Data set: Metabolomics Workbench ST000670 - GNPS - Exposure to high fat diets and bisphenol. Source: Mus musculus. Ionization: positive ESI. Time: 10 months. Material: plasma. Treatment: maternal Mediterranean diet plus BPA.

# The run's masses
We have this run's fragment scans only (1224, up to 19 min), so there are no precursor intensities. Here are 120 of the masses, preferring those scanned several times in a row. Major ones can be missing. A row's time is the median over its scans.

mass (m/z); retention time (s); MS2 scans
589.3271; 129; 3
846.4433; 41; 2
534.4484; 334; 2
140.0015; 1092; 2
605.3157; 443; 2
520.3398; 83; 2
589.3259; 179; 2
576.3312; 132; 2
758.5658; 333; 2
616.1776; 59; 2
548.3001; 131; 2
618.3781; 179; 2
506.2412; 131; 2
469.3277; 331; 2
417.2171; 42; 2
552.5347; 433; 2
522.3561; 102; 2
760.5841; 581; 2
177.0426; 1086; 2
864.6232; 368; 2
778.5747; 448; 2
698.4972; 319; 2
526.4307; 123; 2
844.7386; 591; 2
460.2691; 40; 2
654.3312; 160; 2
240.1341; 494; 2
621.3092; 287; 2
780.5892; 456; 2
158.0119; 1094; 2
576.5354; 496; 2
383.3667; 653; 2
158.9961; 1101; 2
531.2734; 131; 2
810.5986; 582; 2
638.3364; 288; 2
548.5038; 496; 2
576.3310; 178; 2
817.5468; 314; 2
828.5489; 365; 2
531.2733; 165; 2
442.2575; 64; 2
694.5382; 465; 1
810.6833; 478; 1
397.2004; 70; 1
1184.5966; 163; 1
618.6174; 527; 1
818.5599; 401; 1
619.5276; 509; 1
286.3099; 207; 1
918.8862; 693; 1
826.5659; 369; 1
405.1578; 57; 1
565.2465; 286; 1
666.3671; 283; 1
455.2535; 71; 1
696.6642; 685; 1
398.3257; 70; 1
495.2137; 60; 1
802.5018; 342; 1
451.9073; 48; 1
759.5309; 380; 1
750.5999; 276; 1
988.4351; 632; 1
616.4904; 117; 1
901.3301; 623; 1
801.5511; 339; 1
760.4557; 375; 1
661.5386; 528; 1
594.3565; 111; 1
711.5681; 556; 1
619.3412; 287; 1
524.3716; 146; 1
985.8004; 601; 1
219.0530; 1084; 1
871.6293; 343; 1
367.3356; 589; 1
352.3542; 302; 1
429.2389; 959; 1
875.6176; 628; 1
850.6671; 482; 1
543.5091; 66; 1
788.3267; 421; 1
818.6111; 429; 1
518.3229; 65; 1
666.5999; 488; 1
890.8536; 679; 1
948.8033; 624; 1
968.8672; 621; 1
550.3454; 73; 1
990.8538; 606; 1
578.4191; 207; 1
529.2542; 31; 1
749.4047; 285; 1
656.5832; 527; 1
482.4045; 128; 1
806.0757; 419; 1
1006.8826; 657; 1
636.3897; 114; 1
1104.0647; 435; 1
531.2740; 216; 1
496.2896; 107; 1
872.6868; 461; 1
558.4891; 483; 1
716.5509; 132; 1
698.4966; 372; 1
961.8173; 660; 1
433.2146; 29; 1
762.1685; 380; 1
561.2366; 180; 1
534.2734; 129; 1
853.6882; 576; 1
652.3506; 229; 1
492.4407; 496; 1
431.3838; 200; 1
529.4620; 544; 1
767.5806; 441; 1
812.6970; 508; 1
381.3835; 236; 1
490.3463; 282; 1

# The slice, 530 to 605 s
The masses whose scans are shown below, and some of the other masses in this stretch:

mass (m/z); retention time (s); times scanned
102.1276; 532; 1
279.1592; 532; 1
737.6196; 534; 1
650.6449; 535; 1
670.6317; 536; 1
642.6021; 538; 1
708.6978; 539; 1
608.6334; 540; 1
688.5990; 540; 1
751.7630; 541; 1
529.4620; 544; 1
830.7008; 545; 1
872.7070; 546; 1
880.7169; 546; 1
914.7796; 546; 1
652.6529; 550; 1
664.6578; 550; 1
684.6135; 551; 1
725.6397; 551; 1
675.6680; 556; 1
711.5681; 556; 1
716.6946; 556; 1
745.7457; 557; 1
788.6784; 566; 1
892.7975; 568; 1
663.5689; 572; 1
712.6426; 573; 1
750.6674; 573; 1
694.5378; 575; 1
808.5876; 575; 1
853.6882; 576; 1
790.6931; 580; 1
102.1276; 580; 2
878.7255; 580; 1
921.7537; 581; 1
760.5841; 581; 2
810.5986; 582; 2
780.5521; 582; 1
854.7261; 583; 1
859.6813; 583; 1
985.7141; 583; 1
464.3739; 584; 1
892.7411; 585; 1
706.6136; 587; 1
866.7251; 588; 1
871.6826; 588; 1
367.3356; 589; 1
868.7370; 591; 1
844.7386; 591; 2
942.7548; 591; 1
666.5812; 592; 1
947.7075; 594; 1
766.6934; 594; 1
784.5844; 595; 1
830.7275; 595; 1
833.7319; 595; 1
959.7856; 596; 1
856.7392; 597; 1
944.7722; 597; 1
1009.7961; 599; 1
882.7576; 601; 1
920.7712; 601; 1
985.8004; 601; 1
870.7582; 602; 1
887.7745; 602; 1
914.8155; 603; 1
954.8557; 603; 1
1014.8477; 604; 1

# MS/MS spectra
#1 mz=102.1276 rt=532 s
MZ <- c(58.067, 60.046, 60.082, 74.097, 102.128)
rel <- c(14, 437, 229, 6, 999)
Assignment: Best ion formula, uncertain: C6H16N+.

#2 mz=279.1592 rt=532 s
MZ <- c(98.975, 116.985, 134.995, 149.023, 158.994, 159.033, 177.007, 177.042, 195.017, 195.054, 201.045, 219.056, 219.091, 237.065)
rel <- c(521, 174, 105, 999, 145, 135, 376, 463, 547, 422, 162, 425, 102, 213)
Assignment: Likely formula C16H22O4 ([M+H]+, ion C16H23O4+). Some main peaks are unassigned, so the spectrum may be mixed.

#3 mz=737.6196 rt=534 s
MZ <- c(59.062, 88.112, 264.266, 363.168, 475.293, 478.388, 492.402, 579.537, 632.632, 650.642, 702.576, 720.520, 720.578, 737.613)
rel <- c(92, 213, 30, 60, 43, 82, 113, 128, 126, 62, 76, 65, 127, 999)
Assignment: Losses from the precursor: H2O + NH3 to 702.576. Small ions: 88.112 C5H14N+.

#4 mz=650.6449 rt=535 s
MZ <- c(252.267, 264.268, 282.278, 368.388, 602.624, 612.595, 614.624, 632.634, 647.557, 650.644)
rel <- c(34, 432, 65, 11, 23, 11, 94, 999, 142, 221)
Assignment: Fragments are those of a ceramide. Mass fits Cer 18:1;O2/24:0, C42H83NO3, as [M+H]+. Double-bond positions are not determined.
Assigned peaks:
264.268 C18H34N+
282.278 C18H36NO+
614.624 C42H80NO+
632.634 C42H82NO2+
650.644 C42H84NO3+ (precursor)

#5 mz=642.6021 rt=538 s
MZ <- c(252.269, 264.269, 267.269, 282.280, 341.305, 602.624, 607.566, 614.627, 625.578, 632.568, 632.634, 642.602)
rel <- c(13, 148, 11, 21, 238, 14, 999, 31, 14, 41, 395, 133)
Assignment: The fragments point to diacylglycerol: DG 18:0_18:0, C39H76O5, [M+NH4]+.
Assigned peaks:
264.269 C18H34N+
341.305 C21H41O3+
607.566 C39H75O4+
642.602 C39H80NO5+ (precursor)

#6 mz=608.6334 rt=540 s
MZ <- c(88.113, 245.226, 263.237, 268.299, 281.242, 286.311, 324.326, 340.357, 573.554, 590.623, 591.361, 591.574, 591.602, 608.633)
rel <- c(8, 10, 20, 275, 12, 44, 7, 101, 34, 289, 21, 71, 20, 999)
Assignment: The ion is C40H82NO2+. Likely class: Fatty Acyls.
Assigned peaks:
263.237 C18H31O+
268.299 C18H38N+
286.311 C18H40NO+
340.357 C22H46NO+
590.623 C40H80NO+
591.602 C40H79O2+
608.633 C40H82NO2+ (precursor)

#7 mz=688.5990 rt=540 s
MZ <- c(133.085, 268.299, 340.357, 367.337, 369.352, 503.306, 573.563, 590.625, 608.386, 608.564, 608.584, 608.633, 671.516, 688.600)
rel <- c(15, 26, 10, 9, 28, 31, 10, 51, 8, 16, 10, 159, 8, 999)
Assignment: Tentatively the lipid Cer 42:1;O2 (C42H83NO3, [M+K]+). This ion alone may not settle the call.
Assigned peaks:
268.299 C18H38N+
340.357 C22H46NO+
367.337 C27H43+
369.352 C27H45+
573.563 C39H73O2+
590.625 C40H80NO+
608.633 C40H82NO2+
688.600 C42H83KNO3+ (precursor)

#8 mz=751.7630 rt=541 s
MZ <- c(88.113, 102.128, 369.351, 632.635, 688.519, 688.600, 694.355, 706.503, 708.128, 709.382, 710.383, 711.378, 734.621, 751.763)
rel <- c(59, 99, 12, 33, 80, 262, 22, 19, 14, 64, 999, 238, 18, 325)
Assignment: Small ions: 102.128 C6H16N+, 88.113 C5H14N+.

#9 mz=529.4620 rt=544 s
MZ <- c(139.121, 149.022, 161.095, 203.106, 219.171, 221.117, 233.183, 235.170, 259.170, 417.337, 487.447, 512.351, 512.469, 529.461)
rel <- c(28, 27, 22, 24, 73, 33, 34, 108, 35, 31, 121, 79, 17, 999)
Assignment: Best ion formula, uncertain: C35H61O3+.
Assigned peaks:
149.022 C8H5O3+
161.095 C11H13O+
203.106 C13H15O2+
221.117 C13H17O3+
235.170 C15H23O2+
259.170 C17H23O2+
417.337 C27H45O3+
487.447 C33H59O2+
529.461 C35H61O3+ (precursor)
Chance of each structure for C35H60O3 [M+H]+:
CCCCCCCCCCCCCCCCCCOC(=O)C=Cc1cc(C(C)(C)C)c(O)c(C(C)(C)C)c1 (12%)
something else (88%)

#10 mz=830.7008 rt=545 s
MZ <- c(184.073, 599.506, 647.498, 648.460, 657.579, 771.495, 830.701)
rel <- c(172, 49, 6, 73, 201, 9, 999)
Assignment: Lipid: PC O-40:1 (C48H96NO7P, [M+H]+).
Assigned peaks:
184.073 C5H15NO4P+
830.701 C48H97NO7P+ (precursor)

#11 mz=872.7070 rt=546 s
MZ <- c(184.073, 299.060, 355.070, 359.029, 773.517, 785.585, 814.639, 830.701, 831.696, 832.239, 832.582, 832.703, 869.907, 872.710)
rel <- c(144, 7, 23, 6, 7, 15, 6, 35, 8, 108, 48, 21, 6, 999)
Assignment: [M+H]+ of PC 42:1, C50H98NO8P (rule-based lipid annotation).
Assigned peaks:
184.073 C5H15NO4P+
830.701 C48H97NO7P+
872.710 C50H99NO8P+ (precursor)

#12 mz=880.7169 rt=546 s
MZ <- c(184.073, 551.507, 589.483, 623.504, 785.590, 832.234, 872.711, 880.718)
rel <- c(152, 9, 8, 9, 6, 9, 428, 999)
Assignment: Best ion formula, uncertain: C52H99NO7P+.

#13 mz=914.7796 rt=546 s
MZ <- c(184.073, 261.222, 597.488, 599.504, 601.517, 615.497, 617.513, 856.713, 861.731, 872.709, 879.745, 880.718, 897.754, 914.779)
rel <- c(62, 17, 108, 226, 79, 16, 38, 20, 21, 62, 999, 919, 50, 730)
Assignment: Best ion formula, uncertain: C57H104NO7+.
Assigned peaks:
597.488 C39H65O4+
599.504 C39H67O4+
601.517 C39H69O4+
879.745 C57H99O6+
897.754 C57H101O7+
914.779 C57H104NO7+ (precursor)

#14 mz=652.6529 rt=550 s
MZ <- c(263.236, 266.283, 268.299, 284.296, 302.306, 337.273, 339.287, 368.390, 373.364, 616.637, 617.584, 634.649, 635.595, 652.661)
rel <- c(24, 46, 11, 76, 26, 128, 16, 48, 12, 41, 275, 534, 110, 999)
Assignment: Tentatively the lipid Cer 42:0;O2 (C42H85NO3, [M+H]+).
Assigned peaks:
263.236 C18H31O+
266.283 C18H36N+
284.296 C18H38NO+
302.306 C18H40NO2+
368.390 C24H50NO+
616.637 C42H82NO+
634.649 C42H84NO2+
652.661 C42H86NO3+ (precursor)

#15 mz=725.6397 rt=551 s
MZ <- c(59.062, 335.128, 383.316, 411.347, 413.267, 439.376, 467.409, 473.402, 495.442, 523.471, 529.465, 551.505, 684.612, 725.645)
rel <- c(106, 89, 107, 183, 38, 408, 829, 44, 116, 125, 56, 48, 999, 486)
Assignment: Best ion formula, uncertain: C43H85N2O6+. This ion alone may not settle the call.
Assigned peaks:
383.316 C23H43O4+
411.347 C25H47O4+
439.376 C27H51O4+
467.409 C29H55O4+
495.442 C31H59O4+
523.471 C33H63O4+
551.505 C35H67O4+
684.612 C41H82NO6+
725.645 C43H85N2O6+ (precursor)

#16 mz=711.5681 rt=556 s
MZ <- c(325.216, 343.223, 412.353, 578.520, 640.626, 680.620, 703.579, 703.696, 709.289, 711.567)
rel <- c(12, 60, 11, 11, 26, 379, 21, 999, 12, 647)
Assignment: Best ion formula, uncertain: C47H76NaO3+. A better scan would help confirm this. Some main peaks are unassigned, so the spectrum may be mixed.

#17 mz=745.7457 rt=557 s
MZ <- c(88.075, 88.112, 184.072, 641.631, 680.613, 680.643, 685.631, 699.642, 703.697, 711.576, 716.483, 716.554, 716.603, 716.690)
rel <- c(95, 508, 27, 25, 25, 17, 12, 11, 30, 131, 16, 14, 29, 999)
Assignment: Small ions: 88.112 C5H14N+, 88.075 C4H10NO+.

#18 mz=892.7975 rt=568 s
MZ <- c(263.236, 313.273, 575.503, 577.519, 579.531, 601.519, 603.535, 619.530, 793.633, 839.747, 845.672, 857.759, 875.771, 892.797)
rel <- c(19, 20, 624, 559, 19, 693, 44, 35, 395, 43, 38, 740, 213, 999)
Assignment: Likely formula C55H102O7 ([M+NH4]+, ion C55H106NO7+).
Assigned peaks:
575.503 C37H67O4+
577.519 C37H69O4+
603.535 C39H71O4+
619.530 C39H71O5+
839.747 C55H99O5+
857.759 C55H101O6+
875.771 C55H103O7+
892.797 C55H106NO7+ (precursor)

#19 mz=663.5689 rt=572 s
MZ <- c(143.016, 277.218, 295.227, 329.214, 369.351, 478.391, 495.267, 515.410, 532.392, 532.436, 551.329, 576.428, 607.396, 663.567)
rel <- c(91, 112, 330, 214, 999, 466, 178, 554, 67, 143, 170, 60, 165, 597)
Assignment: Likely formula C45H74O3 ([M+H]+, ion C45H75O3+).

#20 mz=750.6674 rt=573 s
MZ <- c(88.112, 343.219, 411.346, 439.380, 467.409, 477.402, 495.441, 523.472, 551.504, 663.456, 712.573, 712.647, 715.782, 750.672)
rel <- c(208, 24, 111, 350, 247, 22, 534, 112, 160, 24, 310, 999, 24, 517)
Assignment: Small ions: 88.112 C5H14N+. Ranked ion formulas (unconfirmed): C46H88NO6+, score 0.14.

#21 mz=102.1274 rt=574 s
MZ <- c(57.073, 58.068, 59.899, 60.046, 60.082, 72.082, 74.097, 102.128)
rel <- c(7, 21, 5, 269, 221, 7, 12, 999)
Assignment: Best ion formula, uncertain: C6H16N+.

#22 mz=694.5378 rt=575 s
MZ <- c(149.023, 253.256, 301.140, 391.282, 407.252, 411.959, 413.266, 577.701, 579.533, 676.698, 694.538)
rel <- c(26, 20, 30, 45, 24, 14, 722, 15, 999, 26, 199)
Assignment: The ion is C37H77NO8P+.

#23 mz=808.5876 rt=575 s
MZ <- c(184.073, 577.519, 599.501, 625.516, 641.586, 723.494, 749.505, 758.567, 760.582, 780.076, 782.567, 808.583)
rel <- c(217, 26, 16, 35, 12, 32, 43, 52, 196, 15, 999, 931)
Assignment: The ion is C44H84NNaO8P+.

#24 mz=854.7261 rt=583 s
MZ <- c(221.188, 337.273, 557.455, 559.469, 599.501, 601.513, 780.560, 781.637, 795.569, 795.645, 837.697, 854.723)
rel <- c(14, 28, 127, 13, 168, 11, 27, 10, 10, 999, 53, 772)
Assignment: Likely formula C54H92O6 ([M+NH4]+, ion C54H96NO6+).
Assigned peaks:
557.455 C36H61O4+
599.501 C39H67O4+
795.645 C51H87O6+
837.697 C54H93O6+
854.723 C54H96NO6+ (precursor)

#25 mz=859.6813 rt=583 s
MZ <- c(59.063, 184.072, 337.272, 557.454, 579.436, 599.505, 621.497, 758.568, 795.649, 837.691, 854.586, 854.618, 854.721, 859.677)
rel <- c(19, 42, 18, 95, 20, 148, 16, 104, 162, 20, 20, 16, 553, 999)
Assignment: Comes out with scan 24, and together they fit one molecule, C54H92O6, as [M+NH4]+ there and [M+Na]+ here. So this ion is probably C54H92NaO6+.

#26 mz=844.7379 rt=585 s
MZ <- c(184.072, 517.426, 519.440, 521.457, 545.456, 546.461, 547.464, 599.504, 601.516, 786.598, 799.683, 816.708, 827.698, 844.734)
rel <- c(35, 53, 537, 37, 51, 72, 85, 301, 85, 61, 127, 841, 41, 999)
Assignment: The ion is C53H98NO6+. Likely class: Glycerolipids.
Assigned peaks:
517.426 C33H57O4+
519.440 C33H59O4+
521.457 C33H61O4+
545.456 C35H61O4+
599.504 C39H67O4+
601.516 C39H69O4+
799.683 C51H91O6+
816.708 C51H94NO6+
844.734 C53H98NO6+ (precursor)

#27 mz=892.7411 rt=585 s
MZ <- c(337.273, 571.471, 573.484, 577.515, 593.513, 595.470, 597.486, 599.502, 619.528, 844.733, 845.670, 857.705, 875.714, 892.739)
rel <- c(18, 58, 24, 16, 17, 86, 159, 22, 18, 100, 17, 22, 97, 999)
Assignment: The ion is C57H98NO6+. Likely class: Glycerolipids.
Assigned peaks:
337.273 C21H37O3+
571.471 C37H63O4+
573.484 C37H65O4+
577.515 C37H69O4+
593.513 C37H69O5+
595.470 C39H63O4+
597.486 C39H65O4+
599.502 C39H67O4+
619.528 C39H71O5+
857.705 C57H93O5+
875.714 C57H95O6+
892.739 C57H98NO6+ (precursor)

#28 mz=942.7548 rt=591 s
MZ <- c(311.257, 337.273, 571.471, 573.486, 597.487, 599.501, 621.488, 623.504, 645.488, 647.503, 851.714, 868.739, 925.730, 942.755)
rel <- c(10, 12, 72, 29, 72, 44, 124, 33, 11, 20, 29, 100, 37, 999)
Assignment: The ion is C61H100NO6+. Likely class: Glycerolipids.
Assigned peaks:
311.257 C19H35O3+
337.273 C21H37O3+
571.471 C37H63O4+
573.486 C37H65O4+
597.487 C39H65O4+
599.501 C39H67O4+
621.488 C41H65O4+
623.504 C41H67O4+
645.488 C43H65O4+
647.503 C43H67O4+
851.714 C55H95O6+
925.730 C61H97O6+
942.755 C61H100NO6+ (precursor)

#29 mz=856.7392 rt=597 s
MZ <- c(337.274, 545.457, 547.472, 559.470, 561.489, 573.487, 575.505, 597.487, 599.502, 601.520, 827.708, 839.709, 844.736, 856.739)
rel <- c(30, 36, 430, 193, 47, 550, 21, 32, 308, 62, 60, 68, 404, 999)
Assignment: The ion is C54H98NO6+. Likely class: Glycerolipids.
Assigned peaks:
337.274 C21H37O3+
545.457 C35H61O4+
547.472 C35H63O4+
559.470 C36H63O4+
561.489 C36H65O4+
573.487 C37H65O4+
597.487 C39H65O4+
599.502 C39H67O4+
601.520 C39H69O4+
827.708 C53H95O6+
839.709 C54H95O6+
856.739 C54H98NO6+ (precursor)

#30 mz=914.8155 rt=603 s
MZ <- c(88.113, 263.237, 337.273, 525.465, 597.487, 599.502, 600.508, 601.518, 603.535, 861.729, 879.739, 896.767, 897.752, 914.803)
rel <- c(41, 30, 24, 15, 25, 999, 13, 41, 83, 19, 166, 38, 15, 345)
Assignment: Likely formula C58H104O6 ([M+NH4]+, ion C58H108NO6+).
Assigned peaks:
599.502 C39H67O4+
601.518 C39H69O4+
603.535 C39H71O4+

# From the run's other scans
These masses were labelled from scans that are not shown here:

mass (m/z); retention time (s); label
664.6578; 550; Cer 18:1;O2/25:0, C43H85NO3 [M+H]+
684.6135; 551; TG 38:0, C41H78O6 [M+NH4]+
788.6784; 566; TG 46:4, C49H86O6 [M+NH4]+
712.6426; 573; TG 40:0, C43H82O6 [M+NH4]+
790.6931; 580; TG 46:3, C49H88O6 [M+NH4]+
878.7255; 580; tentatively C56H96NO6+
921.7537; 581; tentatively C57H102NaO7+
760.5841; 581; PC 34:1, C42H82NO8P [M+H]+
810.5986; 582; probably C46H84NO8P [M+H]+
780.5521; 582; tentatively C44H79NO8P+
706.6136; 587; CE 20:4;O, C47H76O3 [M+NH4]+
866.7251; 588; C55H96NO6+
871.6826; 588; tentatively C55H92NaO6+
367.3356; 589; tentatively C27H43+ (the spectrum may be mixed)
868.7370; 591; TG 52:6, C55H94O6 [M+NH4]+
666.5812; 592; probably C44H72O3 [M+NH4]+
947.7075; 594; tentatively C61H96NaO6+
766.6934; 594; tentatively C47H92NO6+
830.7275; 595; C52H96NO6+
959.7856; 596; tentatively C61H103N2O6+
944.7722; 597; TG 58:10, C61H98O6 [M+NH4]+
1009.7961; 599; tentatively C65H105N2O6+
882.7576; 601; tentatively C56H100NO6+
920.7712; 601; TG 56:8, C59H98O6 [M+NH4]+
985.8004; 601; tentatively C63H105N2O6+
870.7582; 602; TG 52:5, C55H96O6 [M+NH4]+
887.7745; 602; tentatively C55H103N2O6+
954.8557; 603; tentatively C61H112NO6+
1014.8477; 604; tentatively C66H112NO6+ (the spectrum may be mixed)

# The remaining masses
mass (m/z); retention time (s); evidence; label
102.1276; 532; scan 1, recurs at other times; tentatively C6H16N+ (perhaps background, or a peak's tail)
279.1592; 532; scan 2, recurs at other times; probably C16H22O4 [M+H]+ (the spectrum may be mixed) (perhaps background, or a peak's tail)
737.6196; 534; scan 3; no label
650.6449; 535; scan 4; Cer 18:1;O2/24:0, C42H83NO3 [M+H]+
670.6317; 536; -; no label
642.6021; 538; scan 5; DG 18:0_18:0, C39H76O5 [M+NH4]+
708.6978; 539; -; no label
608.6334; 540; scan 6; C40H82NO2+
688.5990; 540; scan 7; tentatively Cer 42:1;O2, C42H83NO3 [M+K]+
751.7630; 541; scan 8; no label
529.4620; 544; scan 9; tentatively C35H61O3+
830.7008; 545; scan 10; PC O-40:1, C48H96NO7P [M+H]+
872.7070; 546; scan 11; PC 42:1, C50H98NO8P [M+H]+
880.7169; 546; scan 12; tentatively C52H99NO7P+
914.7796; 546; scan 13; tentatively C57H104NO7+
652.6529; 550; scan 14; tentatively Cer 42:0;O2, C42H85NO3 [M+H]+
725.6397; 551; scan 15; tentatively C43H85N2O6+
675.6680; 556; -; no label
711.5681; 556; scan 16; tentatively C47H76NaO3+ (the spectrum may be mixed)
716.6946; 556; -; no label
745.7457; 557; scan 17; no label
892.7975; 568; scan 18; probably C55H102O7 [M+NH4]+
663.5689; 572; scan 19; probably C45H74O3 [M+H]+
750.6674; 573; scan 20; no label
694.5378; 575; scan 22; probably C37H77NO8P+
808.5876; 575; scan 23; probably C44H84NNaO8P+
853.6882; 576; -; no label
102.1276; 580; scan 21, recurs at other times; tentatively C6H16N+ (perhaps background, or a peak's tail)
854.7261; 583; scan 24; probably C54H92O6 [M+NH4]+
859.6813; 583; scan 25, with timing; probably [M+Na]+ of the molecule that gives 854.7261 (C54H92O6)
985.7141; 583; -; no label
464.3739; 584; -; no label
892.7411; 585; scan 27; C57H98NO6+
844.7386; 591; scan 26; C53H98NO6+
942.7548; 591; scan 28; C61H100NO6+
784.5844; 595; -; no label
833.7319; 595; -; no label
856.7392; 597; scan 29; C54H98NO6+
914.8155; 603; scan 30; probably C58H104O6 [M+NH4]+

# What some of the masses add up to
- At 583 s, 2 masses probably come from one molecule, C54H92O6: 854.7261 [M+NH4]+ and 859.6813 [M+Na]+.